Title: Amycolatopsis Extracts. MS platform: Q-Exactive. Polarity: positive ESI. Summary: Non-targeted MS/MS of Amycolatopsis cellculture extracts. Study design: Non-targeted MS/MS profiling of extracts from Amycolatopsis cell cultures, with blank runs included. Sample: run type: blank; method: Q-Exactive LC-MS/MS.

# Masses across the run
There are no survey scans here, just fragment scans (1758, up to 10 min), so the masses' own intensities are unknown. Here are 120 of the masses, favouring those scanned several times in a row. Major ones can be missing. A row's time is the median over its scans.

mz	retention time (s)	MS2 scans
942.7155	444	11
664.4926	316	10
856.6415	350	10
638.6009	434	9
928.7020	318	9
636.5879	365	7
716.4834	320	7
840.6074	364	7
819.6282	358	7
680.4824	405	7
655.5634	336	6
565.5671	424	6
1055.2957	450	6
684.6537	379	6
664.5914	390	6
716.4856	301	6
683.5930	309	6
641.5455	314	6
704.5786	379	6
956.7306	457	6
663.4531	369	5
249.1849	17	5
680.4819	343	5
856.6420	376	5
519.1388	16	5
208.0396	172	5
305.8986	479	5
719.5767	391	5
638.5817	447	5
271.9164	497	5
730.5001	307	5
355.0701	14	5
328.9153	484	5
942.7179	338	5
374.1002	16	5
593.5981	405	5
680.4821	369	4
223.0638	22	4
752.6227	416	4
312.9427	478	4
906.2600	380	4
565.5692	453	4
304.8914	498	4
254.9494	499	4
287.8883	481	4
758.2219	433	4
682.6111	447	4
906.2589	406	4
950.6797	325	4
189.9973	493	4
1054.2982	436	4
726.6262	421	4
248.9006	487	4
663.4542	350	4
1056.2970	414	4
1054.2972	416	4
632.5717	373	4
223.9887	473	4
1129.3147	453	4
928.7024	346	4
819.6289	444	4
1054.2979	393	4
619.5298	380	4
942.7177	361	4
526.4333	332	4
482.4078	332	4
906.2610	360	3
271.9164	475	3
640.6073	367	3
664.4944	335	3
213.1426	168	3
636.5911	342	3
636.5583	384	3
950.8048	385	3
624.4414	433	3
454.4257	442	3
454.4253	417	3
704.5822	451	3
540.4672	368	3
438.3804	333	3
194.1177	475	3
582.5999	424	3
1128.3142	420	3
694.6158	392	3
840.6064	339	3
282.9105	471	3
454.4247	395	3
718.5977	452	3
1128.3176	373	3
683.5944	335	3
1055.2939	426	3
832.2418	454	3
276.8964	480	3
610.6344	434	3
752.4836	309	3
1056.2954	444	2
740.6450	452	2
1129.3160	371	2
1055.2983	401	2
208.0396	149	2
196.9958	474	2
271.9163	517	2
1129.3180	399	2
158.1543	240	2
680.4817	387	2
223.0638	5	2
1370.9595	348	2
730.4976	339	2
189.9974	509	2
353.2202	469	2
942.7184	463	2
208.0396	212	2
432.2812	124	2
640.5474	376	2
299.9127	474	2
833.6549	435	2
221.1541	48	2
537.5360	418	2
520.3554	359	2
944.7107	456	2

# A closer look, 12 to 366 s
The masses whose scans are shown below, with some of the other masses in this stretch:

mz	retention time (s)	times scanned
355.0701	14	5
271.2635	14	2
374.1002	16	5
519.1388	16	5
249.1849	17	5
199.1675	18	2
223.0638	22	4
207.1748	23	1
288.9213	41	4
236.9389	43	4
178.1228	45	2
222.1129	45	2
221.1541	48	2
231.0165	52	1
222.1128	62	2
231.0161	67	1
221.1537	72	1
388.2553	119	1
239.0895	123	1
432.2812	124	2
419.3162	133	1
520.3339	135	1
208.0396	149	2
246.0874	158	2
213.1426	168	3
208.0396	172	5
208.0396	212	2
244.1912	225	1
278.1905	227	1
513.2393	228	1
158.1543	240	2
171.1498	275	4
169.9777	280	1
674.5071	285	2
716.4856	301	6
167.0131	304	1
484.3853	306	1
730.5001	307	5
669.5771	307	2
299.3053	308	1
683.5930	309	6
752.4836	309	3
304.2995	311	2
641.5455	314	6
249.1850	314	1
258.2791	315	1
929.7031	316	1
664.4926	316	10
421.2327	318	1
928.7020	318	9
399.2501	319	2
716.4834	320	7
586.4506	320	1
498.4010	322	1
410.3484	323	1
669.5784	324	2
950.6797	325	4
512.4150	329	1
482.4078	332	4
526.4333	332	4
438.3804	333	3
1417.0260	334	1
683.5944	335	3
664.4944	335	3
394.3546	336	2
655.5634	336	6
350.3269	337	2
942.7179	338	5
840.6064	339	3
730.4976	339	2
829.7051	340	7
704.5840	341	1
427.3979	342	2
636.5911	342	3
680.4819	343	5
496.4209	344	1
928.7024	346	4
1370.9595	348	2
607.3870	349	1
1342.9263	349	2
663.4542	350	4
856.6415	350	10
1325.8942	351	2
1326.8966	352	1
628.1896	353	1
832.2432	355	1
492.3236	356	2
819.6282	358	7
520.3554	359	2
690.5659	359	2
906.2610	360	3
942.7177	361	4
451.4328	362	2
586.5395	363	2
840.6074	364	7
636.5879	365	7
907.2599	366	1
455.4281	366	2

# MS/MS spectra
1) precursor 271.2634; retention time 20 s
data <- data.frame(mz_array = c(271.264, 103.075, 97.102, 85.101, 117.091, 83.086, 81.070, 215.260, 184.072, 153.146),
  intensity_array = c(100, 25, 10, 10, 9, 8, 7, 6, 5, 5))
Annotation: Ion C17H35O2+, likely [M+H]+ of C17H34O2; structure open.
Peaks: 271.264 precursor | 117.091 C6H13O2+ loss of C11H22 | 103.075 C5H11O2+ loss of C12H24 | 97.102 C7H13+ loss of C10H22O2 | 85.101 C6H13+ loss of C11H22O2 | 83.086 C6H11+ loss of C11H24O2 | 81.070 C6H9+

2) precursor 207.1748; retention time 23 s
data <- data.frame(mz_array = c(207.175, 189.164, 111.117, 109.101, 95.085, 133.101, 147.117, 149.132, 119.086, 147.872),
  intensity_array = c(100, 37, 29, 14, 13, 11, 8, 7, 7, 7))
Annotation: Ion C14H23O+, likely [M+H]+ of C14H22O; structure open.
Candidates for C14H22O [M+H]+, with the chance of each: CC(=O)C(C)=CC1C(C)=CCCC1(C)C: 7% | 4-(1,2,2-trimethylcyclopentyl)cyclohex-3-en-1-one, CC1(C)CCCC1(C)C1=CCC(=O)CC1: 3% | none of these: 90%
Peaks: 207.175 precursor | 189.164 C14H21+ loss of H2O | 149.132 C11H17+ loss of C3H6O | 147.117 C11H15+ loss of C3H8O | 133.101 C10H13+ loss of C4H10O | 119.086 C9H11+ loss of C5H12O | 111.117 C8H15+ loss of C6H8O | 109.101 C8H13+ loss of C6H10O | 95.085 C7H11+ loss of C7H12O

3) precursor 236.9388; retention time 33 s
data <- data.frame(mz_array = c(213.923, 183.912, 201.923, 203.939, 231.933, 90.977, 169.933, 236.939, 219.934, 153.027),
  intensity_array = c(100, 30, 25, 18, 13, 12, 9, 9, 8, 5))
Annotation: Likely inorganic or metal-containing ion.

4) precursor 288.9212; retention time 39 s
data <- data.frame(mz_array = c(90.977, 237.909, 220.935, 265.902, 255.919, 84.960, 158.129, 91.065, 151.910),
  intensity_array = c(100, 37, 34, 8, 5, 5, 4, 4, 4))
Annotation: Likely inorganic or metal-containing ion.

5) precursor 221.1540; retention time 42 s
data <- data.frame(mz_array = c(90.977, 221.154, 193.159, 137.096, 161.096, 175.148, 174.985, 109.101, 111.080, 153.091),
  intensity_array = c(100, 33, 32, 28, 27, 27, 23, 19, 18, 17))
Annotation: Ion C14H21O2+, likely [M+H]+ of C14H20O2; structure open.
Peaks: 221.154 precursor | 193.159 C13H21O+ loss of CO | 175.148 C13H19+ loss of CH2O2 | 161.096 C11H13O+ loss of C3H8O | 153.091 C9H13O2+ loss of C5H8 | 137.096 C9H13O+ loss of C5H8O | 111.080 C7H11O+ loss of C7H10O | 109.101 C8H13+ loss of C6H8O2

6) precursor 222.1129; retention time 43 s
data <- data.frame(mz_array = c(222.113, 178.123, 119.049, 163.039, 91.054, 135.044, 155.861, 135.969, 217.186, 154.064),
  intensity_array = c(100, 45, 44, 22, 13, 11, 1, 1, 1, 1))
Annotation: Composition C12H16NO3+; not identified further.
Peaks: 222.113 precursor | 178.123 C11H16NO+ loss of CO2 | 163.039 C9H7O3+ loss of C3H9N | 135.044 C8H7O2+ loss of C4H9NO | 119.049 C8H7O+ loss of C4H9NO2 | 91.054 C7H7+ loss of C5H9NO3

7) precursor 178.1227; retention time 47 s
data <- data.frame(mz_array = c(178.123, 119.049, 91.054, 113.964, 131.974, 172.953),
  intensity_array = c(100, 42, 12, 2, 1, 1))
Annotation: Composition C11H16NO+; not identified further.
Candidates for C11H16NO [M]+, with the chance of each: trimethyl(phenacyl)azanium, C[N+](C)(C)CC(=O)c1ccccc1: 16% | none of these: 84%
Peaks: 178.123 precursor | 119.049 C8H7O+ loss of C3H9N | 91.054 C7H7+ loss of C4H9NO

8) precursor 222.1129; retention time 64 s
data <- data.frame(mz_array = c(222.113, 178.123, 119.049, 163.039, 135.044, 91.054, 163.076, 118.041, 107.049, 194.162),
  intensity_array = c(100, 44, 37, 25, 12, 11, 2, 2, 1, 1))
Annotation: Composition C12H16NO3+; not identified further.
Peaks: 222.113 precursor | 178.123 C11H16NO+ loss of CO2 | 163.076 C10H11O2+ loss of C2H5NO | 163.039 C9H7O3+ loss of C3H9N | 135.044 C8H7O2+ loss of C4H9NO | 119.049 C8H7O+ loss of C4H9NO2 | 91.054 C7H7+ loss of C5H9NO3

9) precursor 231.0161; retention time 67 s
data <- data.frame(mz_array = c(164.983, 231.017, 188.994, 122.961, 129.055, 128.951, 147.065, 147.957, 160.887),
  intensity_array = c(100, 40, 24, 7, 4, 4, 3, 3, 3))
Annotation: Likely inorganic or metal-containing ion.

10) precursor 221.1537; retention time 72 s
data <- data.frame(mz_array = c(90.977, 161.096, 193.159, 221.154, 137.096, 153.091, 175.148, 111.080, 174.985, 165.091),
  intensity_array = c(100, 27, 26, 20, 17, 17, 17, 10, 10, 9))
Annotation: Ion C14H21O2+, likely [M+H]+ of C14H20O2; structure open.
Peaks: 221.154 precursor | 193.159 C13H21O+ loss of CO | 175.148 C13H19+ loss of CH2O2 | 165.091 C10H13O2+ loss of C4H8 | 161.096 C11H13O+ loss of C3H8O | 153.091 C9H13O2+ loss of C5H8 | 137.096 C9H13O+ loss of C5H8O | 111.080 C7H11O+ loss of C7H10O

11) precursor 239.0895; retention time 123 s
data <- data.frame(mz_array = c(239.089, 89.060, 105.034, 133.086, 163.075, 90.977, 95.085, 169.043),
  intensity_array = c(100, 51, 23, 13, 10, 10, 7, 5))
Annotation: [M+Na]+ of C10H16O5; best candidate, uncertain: Lactone G (AA-DEG), O=C1CCCCC(=O)OCCOCCO1. Another ion of the same compound would help confirm this.
Peaks: 239.089 precursor | 163.075 C10H11O2+ | 133.086 C6H13O3+ loss of C4H3NaO2 | 105.034 C7H5O+ | 95.085 C7H11+ loss of C3H5NaO5 | 89.060 C4H9O2+ loss of C6H7NaO3

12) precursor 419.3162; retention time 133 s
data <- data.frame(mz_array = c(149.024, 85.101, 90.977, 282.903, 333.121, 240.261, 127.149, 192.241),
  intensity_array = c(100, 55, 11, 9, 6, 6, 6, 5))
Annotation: Likely Diisononyl phthalate, CC(C)CCCCCCOC(=O)c1ccccc1C(=O)OCCCCCCC(C)C or a close isomer (C26H42O4, [M+H]+).
Candidates for C26H42O4 [M+H]+, with the chance of each: Diisononyl phthalate, CC(C)CCCCCCOC(=O)c1ccccc1C(=O)OCCCCCCC(C)C: 45% | Bis(3,5,5-trimethylhexyl) phthalate, CC(CCOC(=O)c1ccccc1C(=O)OCCC(C)CC(C)(C)C)CC(C)(C)C: 4% | none of these: 51%
Peaks: 149.024 C8H5O3+ | 127.149 C9H19+ | 85.101 C6H13+

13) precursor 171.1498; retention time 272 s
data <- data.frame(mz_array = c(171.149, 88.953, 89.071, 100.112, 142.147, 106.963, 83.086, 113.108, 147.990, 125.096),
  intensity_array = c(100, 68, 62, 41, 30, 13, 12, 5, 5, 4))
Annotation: Ion C9H19N2O+, likely [M+H]+ of C9H18N2O; structure open.
Candidates for C9H18N2O [M+H]+, with the chance of each: 2-amino-N-cyclohexylpropanamide, CC(N)C(=O)NC1CCCCC1: 16% | 1-Cyclohexyl-3-ethylurea, CCNC(=O)NC1CCCCC1: 4% | none of these: 80%
Peaks: 171.149 precursor | 125.096 C8H13O+ loss of CH6N2 | 113.108 C6H13N2+ loss of C3H6O | 100.112 C6H14N+ loss of C3H5NO | 89.071 C3H9N2O+ loss of C6H10 | 83.086 C6H11+ loss of C3H8N2O

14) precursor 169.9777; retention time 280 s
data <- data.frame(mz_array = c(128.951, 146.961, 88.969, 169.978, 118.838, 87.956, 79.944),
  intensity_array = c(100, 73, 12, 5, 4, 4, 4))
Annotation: Likely inorganic or metal-containing ion.

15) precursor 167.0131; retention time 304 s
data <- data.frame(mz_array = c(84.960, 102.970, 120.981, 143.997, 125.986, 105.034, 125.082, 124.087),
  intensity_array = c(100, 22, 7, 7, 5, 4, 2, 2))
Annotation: Likely inorganic or metal-containing ion.

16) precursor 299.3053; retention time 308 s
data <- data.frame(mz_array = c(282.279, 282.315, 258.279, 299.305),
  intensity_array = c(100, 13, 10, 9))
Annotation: Likely N-(4-aminobutyl)tetradecanamide, CCCCCCCCCCCCCC(=O)NCCCCN or a close isomer (C18H38N2O, [M+H]+).
Peaks: 299.305 precursor | 282.279 C18H36NO+ loss of NH3 | 258.279 C16H36NO+ loss of C2H3N

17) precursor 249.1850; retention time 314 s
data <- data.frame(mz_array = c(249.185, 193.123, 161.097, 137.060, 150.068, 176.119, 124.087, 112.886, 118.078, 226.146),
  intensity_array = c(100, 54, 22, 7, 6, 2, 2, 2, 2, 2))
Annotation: [M+H]+ of C16H24O2; best candidate, uncertain: 3',5'-Bis(tert-butyl)-4'-hydroxyacetophenone, CC(=O)c1cc(C(C)(C)C)c(O)c(C(C)(C)C)c1.
Candidates for C16H24O2 [M+H]+, with the chance of each: 3',5'-Bis(tert-butyl)-4'-hydroxyacetophenone, CC(=O)c1cc(C(C)(C)C)c(O)c(C(C)(C)C)c1: 63% | none of these: 37%
Peaks: 249.185 precursor | 193.123 C12H17O2+ loss of C4H8 | 161.097 C11H13O+ loss of C5H12O | 150.068 C9H10O2+• | 137.060 C8H9O2+ loss of C8H16

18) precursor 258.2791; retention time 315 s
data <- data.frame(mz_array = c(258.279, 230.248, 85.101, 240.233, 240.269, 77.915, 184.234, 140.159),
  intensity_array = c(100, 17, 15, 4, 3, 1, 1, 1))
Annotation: Ion C16H36NO+, likely [M+H]+ of C16H35NO; structure open.
Peaks: 258.279 precursor | 240.269 C16H34N+ loss of H2O | 230.248 C14H32NO+ loss of C2H4 | 85.101 C6H13+ loss of C10H23NO

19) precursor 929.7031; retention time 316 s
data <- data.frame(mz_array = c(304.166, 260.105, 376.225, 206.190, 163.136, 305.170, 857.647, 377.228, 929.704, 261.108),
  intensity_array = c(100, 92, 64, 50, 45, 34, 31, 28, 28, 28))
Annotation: Not annotated.

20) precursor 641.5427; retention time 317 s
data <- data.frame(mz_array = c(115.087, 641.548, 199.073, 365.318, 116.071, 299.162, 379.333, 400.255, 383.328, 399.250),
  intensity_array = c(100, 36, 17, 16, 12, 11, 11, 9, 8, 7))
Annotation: Ion C37H73N2O6+, likely [M+H]+ of C37H72N2O6; structure open. A better scan would help confirm this.
Candidates for C37H72N2O6 [M+H]+, with the chance of each: CC(C)CCCCCCCCCCCC(CC(=O)NC(CCCN)C(=O)O)OC(=O)CC(O)CCCCCCCCCC(C)C (in silico): 10% | CC(C)CCCCCCCCCCCC(O)CC(=O)NC(CCCN)C(=O)OC(CCCCCCCCCC(C)C)CC(=O)O (in silico): 3% | none of these: 87%
Peaks: 641.548 precursor | 383.328 C22H43N2O3+ | 379.333 C23H43N2O2+ | 365.318 C22H41N2O2+ | 299.162 C14H23N2O5+ | 116.071 C5H10NO2+ | 115.087 C5H11N2O+

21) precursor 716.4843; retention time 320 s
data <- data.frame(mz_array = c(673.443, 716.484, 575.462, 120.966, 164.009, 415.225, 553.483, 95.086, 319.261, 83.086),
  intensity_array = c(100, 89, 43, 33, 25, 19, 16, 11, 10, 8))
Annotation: Ion C36H72NNaO9P+, likely [M+Na]+ of C36H72NO9P; structure open.
Peaks: 716.484 precursor | 673.443 C34H67NaO9P+ loss of C2H5N | 575.462 C34H64NaO5+ loss of C2H8NO4P | 415.225 C19H37NaO6P+ | 164.009 C2H8NNaO4P+ | 95.086 C7H11+ | 83.086 C6H11+

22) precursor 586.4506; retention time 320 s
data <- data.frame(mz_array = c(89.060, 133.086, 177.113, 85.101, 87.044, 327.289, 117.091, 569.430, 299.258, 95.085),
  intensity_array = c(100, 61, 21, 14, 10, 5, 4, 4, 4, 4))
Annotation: Tentatively CCCCCCCCCCCOCCOCCOCCOCCOCCOCCOCCOCCOCCO or a related isomer (C29H60O10, [M+NH4]+).
Peaks: 569.430 C29H61O10+ loss of NH3 | 177.113 C8H17O4+ | 133.086 C6H13O3+ | 117.091 C6H13O2+ | 89.060 C4H9O2+ | 87.044 C4H7O2+ | 85.101 C6H13+

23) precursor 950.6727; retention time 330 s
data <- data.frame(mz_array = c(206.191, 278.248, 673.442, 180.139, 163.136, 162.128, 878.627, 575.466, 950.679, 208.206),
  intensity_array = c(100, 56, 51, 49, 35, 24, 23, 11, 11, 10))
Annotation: Tentative composition C50H97NO13P+.
Peaks: 950.679 precursor | 878.627 C50H89NO9P+ | 673.442 C36H66O9P+ | 575.466 C36H63O5+ | 278.248 C18H32NO+ | 208.206 C14H26N+ | 206.191 C14H24N+ | 180.139 C11H18NO+ | 163.136 C11H17N+• | 162.128 C11H16N+

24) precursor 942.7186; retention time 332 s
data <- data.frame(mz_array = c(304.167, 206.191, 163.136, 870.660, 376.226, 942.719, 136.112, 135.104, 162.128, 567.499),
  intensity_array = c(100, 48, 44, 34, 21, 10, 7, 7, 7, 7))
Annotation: Fragments with one fitting formula: 162.128 C11H16N+, 136.112 C9H14N+.

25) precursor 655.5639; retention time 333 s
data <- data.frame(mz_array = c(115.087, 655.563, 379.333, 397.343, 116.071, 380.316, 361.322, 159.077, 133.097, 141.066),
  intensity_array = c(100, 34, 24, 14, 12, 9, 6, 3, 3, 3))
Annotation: Ion C38H75N2O6+, likely [M+H]+ of C38H74N2O6; structure open.
Candidates for C38H74N2O6 [M+H]+, with the chance of each: CC(C)CCCCCCCCCCCCC(CC(=O)NC(CCCN)C(=O)O)OC(=O)CC(O)CCCCCCCCCC(C)C (in silico): 9% | CC(C)CCCCCCCCCCCC(O)CC(=O)NC(CCCN)C(=O)OC(CCCCCCCCCCC(C)C)CC(=O)O (in silico): 3% | none of these: 88%
Peaks: 655.563 precursor | 397.343 C23H45N2O3+ | 380.316 C23H42NO3+ | 379.333 C23H43N2O2+ | 116.071 C5H10NO2+ | 115.087 C5H11N2O+

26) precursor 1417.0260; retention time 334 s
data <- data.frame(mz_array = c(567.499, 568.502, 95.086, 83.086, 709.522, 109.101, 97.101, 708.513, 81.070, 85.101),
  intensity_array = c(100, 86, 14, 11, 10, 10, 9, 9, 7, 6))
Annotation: Fragments with one fitting formula: 109.101 C8H13+, 97.101 C7H13+, 95.086 C7H11+, 85.101 C6H13+, 83.086 C6H11+, 81.070 C6H9+.

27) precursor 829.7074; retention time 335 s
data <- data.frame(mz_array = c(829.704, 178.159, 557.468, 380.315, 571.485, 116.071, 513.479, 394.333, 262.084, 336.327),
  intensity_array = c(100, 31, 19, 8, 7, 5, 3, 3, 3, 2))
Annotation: Fragments with one fitting formula: 116.071 C5H10NO2+.

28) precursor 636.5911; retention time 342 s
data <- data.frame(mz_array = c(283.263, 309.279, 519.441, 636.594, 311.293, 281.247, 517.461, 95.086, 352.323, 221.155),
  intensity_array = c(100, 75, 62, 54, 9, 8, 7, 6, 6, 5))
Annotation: Formula candidates: C40H78NO4+, score 0.38. Fragments with one fitting formula: 95.086 C7H11+.

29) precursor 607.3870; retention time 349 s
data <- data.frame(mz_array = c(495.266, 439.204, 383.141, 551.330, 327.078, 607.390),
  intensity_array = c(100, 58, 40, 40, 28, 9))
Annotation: Ion C38H56O4P+, likely [M+H]+ of C38H55O4P; structure open.
Candidates for C38H55O4P [M+H]+, with the chance of each: CC(C)(C)c1ccc(OP(=O)(Oc2ccc(C(C)(C)C)cc2C(C)(C)C)Oc2ccc(C(C)(C)C)cc2C(C)(C)C)cc1 (in silico): 16% | (2-tert-butylphenyl) bis(2,4-ditert-butylphenyl) phosphate, CC(C)(C)c1ccc(OP(=O)(Oc2ccccc2C(C)(C)C)Oc2ccc(C(C)(C)C)cc2C(C)(C)C)c(C(C)(C)C)c1: 4% | none of these: 80%
Peaks: 607.390 precursor | 551.330 C34H48O4P+ loss of C4H8 | 495.266 C30H40O4P+ loss of C8H16 | 439.204 C26H32O4P+ loss of C12H24 | 383.141 C22H24O4P+ | 327.078 C18H16O4P+

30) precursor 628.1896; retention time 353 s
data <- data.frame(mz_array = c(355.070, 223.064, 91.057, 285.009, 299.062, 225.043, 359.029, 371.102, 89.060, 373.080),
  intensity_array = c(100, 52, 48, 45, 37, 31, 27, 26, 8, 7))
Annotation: Likely siloxane background ion.

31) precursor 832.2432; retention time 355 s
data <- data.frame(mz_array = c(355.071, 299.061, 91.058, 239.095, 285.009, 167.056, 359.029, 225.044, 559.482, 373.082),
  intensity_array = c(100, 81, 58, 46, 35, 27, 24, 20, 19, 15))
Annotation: Likely siloxane background ion.

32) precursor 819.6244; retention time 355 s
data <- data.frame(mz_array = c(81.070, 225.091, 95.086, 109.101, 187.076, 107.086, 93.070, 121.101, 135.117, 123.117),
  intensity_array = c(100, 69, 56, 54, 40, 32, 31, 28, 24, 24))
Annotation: Fragments with one fitting formula: 135.117 C10H15+, 123.117 C9H15+, 121.101 C9H13+, 109.101 C8H13+, 107.086 C8H11+, 95.086 C7H11+, 93.070 C7H9+, 81.070 C6H9+.

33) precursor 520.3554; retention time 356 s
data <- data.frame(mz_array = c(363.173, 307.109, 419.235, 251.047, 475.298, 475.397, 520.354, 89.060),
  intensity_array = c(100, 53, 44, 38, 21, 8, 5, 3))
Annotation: [M+NH4]+ of C30H47O4P; best candidate, uncertain: bis(2,4-ditert-butylphenyl) ethyl phosphate, CCOP(=O)(Oc1ccc(C(C)(C)C)cc1C(C)(C)C)Oc1ccc(C(C)(C)C)cc1C(C)(C)C.
Candidates for C30H47O4P [M+NH4]+, with the chance of each: bis(2,4-ditert-butylphenyl) ethyl phosphate, CCOP(=O)(Oc1ccc(C(C)(C)C)cc1C(C)(C)C)Oc1ccc(C(C)(C)C)cc1C(C)(C)C: 64% | none of these: 36%
Peaks: 520.354 precursor | 475.298 C28H44O4P+ loss of C2H7N | 419.235 C24H36O4P+ loss of C6H15N | 363.173 C20H28O4P+ loss of C10H23N | 307.109 C16H20O4P+ | 251.047 C12H12O4P+

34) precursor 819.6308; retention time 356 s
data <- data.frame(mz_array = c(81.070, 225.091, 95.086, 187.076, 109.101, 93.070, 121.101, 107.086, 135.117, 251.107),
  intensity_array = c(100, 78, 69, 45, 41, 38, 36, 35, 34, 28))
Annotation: Fragments with one fitting formula: 135.117 C10H15+, 121.101 C9H13+, 109.101 C8H13+, 107.086 C8H11+, 95.086 C7H11+, 93.070 C7H9+, 81.070 C6H9+.

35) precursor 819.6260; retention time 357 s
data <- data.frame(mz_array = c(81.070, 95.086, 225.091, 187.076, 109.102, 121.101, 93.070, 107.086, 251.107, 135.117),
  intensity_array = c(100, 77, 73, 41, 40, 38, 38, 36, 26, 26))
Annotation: Fragments with one fitting formula: 135.117 C10H15+, 121.101 C9H13+, 109.102 C8H13+, 107.086 C8H11+, 95.086 C7H11+, 93.070 C7H9+, 81.070 C6H9+.

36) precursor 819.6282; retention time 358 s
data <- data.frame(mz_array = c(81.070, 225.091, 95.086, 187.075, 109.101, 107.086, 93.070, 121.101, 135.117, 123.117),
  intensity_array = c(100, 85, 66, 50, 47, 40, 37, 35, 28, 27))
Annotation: Fragments with one fitting formula: 135.117 C10H15+, 123.117 C9H15+, 121.101 C9H13+, 109.101 C8H13+, 107.086 C8H11+, 95.086 C7H11+, 93.070 C7H9+, 81.070 C6H9+.

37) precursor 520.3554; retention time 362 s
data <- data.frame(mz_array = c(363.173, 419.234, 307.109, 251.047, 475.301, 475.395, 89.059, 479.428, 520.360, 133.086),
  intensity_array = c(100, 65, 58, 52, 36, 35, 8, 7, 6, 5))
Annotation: [M+NH4]+ of C30H47O4P; best candidate, uncertain: bis(2,4-ditert-butylphenyl) ethyl phosphate, CCOP(=O)(Oc1ccc(C(C)(C)C)cc1C(C)(C)C)Oc1ccc(C(C)(C)C)cc1C(C)(C)C.
Candidates for C30H47O4P [M+NH4]+, with the chance of each: bis(2,4-ditert-butylphenyl) ethyl phosphate, CCOP(=O)(Oc1ccc(C(C)(C)C)cc1C(C)(C)C)Oc1ccc(C(C)(C)C)cc1C(C)(C)C: 63% | none of these: 37%
Peaks: 520.360 precursor | 475.301 C28H44O4P+ loss of C2H7N | 419.234 C24H36O4P+ loss of C6H15N | 363.173 C20H28O4P+ loss of C10H23N | 307.109 C16H20O4P+ | 251.047 C12H12O4P+

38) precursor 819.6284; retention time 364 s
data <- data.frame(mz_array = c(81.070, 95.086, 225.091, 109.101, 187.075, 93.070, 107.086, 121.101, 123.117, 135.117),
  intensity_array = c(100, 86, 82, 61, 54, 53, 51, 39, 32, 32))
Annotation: Fragments with one fitting formula: 135.117 C10H15+, 123.117 C9H15+, 121.101 C9H13+, 109.101 C8H13+, 107.086 C8H11+, 95.086 C7H11+, 93.070 C7H9+, 81.070 C6H9+.

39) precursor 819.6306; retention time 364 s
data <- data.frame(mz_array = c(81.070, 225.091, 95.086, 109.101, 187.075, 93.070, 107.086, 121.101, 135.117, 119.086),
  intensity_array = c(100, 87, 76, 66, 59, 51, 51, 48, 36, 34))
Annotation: Fragments with one fitting formula: 135.117 C10H15+, 121.101 C9H13+, 119.086 C9H11+, 109.101 C8H13+, 107.086 C8H11+, 95.086 C7H11+, 93.070 C7H9+, 81.070 C6H9+.

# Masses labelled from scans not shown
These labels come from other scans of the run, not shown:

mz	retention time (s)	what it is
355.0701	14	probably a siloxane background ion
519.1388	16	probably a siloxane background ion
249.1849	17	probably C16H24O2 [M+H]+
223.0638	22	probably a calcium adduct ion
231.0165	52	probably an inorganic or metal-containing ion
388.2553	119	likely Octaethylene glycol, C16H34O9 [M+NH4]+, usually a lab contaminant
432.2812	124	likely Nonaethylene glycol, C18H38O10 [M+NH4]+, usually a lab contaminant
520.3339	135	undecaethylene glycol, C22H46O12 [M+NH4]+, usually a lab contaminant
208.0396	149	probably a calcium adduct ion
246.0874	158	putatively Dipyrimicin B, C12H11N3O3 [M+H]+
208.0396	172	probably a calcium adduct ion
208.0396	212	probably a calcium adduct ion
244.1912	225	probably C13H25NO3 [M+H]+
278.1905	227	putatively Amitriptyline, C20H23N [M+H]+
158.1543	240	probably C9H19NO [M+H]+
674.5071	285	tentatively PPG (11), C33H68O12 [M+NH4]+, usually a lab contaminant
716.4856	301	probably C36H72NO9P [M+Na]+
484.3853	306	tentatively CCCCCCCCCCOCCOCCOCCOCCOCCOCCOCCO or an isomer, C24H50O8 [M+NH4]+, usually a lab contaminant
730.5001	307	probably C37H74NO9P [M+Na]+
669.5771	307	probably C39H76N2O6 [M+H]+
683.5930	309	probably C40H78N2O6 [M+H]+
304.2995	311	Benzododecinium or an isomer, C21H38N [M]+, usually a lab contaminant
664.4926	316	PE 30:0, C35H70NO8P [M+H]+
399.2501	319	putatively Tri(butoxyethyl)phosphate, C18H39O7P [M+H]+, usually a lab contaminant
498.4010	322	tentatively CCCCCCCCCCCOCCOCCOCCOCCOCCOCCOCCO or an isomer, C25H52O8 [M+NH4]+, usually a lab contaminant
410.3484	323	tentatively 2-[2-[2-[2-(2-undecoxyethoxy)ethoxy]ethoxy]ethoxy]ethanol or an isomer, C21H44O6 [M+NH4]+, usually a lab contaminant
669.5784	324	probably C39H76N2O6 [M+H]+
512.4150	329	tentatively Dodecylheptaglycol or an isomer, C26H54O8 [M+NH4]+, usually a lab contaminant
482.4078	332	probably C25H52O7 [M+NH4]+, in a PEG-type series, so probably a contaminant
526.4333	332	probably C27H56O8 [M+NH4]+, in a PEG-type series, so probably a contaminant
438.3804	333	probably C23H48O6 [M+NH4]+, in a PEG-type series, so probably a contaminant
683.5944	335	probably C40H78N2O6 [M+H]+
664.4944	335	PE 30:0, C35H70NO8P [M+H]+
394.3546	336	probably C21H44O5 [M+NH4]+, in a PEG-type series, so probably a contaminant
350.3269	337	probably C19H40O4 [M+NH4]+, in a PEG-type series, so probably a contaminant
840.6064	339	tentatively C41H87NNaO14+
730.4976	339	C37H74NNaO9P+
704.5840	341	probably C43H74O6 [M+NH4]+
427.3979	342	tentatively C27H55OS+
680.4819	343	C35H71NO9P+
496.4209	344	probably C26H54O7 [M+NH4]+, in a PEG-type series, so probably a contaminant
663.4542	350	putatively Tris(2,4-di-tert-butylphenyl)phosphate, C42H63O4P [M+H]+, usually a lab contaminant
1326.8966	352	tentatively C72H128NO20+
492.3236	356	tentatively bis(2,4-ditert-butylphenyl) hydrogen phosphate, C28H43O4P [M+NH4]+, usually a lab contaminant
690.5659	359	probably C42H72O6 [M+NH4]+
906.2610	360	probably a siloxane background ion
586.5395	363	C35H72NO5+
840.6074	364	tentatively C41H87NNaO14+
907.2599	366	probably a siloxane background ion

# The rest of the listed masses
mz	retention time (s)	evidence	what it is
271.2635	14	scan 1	probably C17H34O2 [M+H]+
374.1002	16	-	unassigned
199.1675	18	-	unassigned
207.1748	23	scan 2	probably C14H22O [M+H]+
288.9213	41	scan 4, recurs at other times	probably an inorganic or metal-containing ion (perhaps background, or a peak's tail)
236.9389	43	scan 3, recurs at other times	probably an inorganic or metal-containing ion (perhaps background, or a peak's tail)
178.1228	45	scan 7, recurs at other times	C11H16NO+ (perhaps background, or a peak's tail)
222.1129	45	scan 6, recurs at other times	C12H16NO3+ (perhaps background, or a peak's tail)
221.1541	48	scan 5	probably C14H20O2 [M+H]+
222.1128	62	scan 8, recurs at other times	C12H16NO3+ (perhaps background, or a peak's tail)
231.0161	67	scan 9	probably an inorganic or metal-containing ion
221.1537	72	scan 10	probably C14H20O2 [M+H]+
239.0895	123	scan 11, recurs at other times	tentatively Lactone G (AA-DEG), C10H16O5 [M+Na]+, usually a lab contaminant (perhaps background, or a peak's tail)
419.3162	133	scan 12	likely Diisononyl phthalate or an isomer, C26H42O4 [M+H]+, usually a lab contaminant
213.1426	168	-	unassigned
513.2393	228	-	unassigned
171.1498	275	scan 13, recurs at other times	probably C9H18N2O [M+H]+ (perhaps background, or a peak's tail)
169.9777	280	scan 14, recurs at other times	probably an inorganic or metal-containing ion (perhaps background, or a peak's tail)
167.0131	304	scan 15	probably an inorganic or metal-containing ion
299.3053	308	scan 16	likely N-(4-aminobutyl)tetradecanamide or an isomer, C18H38N2O [M+H]+
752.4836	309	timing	probably [M+2Na-H]+ of the molecule that gives 730.5001 (C37H74NO9P)
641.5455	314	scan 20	probably C37H72N2O6 [M+H]+
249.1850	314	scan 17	tentatively 3',5'-Bis(tert-butyl)-4'-hydroxyacetophenone, C16H24O2 [M+H]+, usually a lab contaminant
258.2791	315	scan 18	probably C16H35NO [M+H]+
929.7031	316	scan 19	unassigned
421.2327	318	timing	probably [M+Na]+ of the molecule that gives 399.2501 (putatively Tri(butoxyethyl)phosphate), usually a lab contaminant
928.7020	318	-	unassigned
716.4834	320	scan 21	probably C36H72NO9P [M+Na]+
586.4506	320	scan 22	tentatively CCCCCCCCCCCOCCOCCOCCOCCOCCOCCOCCOCCOCCO or an isomer, C29H60O10 [M+NH4]+, usually a lab contaminant
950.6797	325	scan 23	tentatively C50H97NO13P+
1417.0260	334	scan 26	unassigned
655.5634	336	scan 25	probably C38H74N2O6 [M+H]+
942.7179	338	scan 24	unassigned
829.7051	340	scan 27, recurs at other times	unassigned (perhaps background, or a peak's tail)
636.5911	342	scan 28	unassigned
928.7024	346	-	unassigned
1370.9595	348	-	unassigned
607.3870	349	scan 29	probably C38H55O4P [M+H]+
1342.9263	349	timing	probably [2M+NH4]+ of the molecule that gives 663.4542 (putatively Tris(2,4-di-tert-butylphenyl)phosphate), usually a lab contaminant
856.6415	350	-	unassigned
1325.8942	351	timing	probably [2M+H]+ of the molecule that gives 663.4542 (putatively Tris(2,4-di-tert-butylphenyl)phosphate), usually a lab contaminant
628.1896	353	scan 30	probably a siloxane background ion
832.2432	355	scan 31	probably a siloxane background ion
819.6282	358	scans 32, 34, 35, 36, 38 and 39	unassigned
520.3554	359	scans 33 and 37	tentatively bis(2,4-ditert-butylphenyl) ethyl phosphate, C30H47O4P [M+NH4]+, usually a lab contaminant
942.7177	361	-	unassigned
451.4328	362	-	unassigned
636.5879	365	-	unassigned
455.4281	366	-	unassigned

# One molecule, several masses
- At 307 s, 2 masses probably come from one molecule, C37H74NO9P: 730.5001 [M+Na]+ and 752.4836 [M+2Na-H]+.
- At 319 s, 2 masses probably come from one molecule, putatively Tri(butoxyethyl)phosphate (C18H39O7P), usually a lab contaminant: 399.2501 [M+H]+ and 421.2327 [M+Na]+.
- At 350 s, 3 masses probably come from one molecule, putatively Tris(2,4-di-tert-butylphenyl)phosphate (C42H63O4P), usually a lab contaminant: 663.4542 [M+H]+, 1325.8942 [2M+H]+ and 1342.9263 [2M+NH4]+.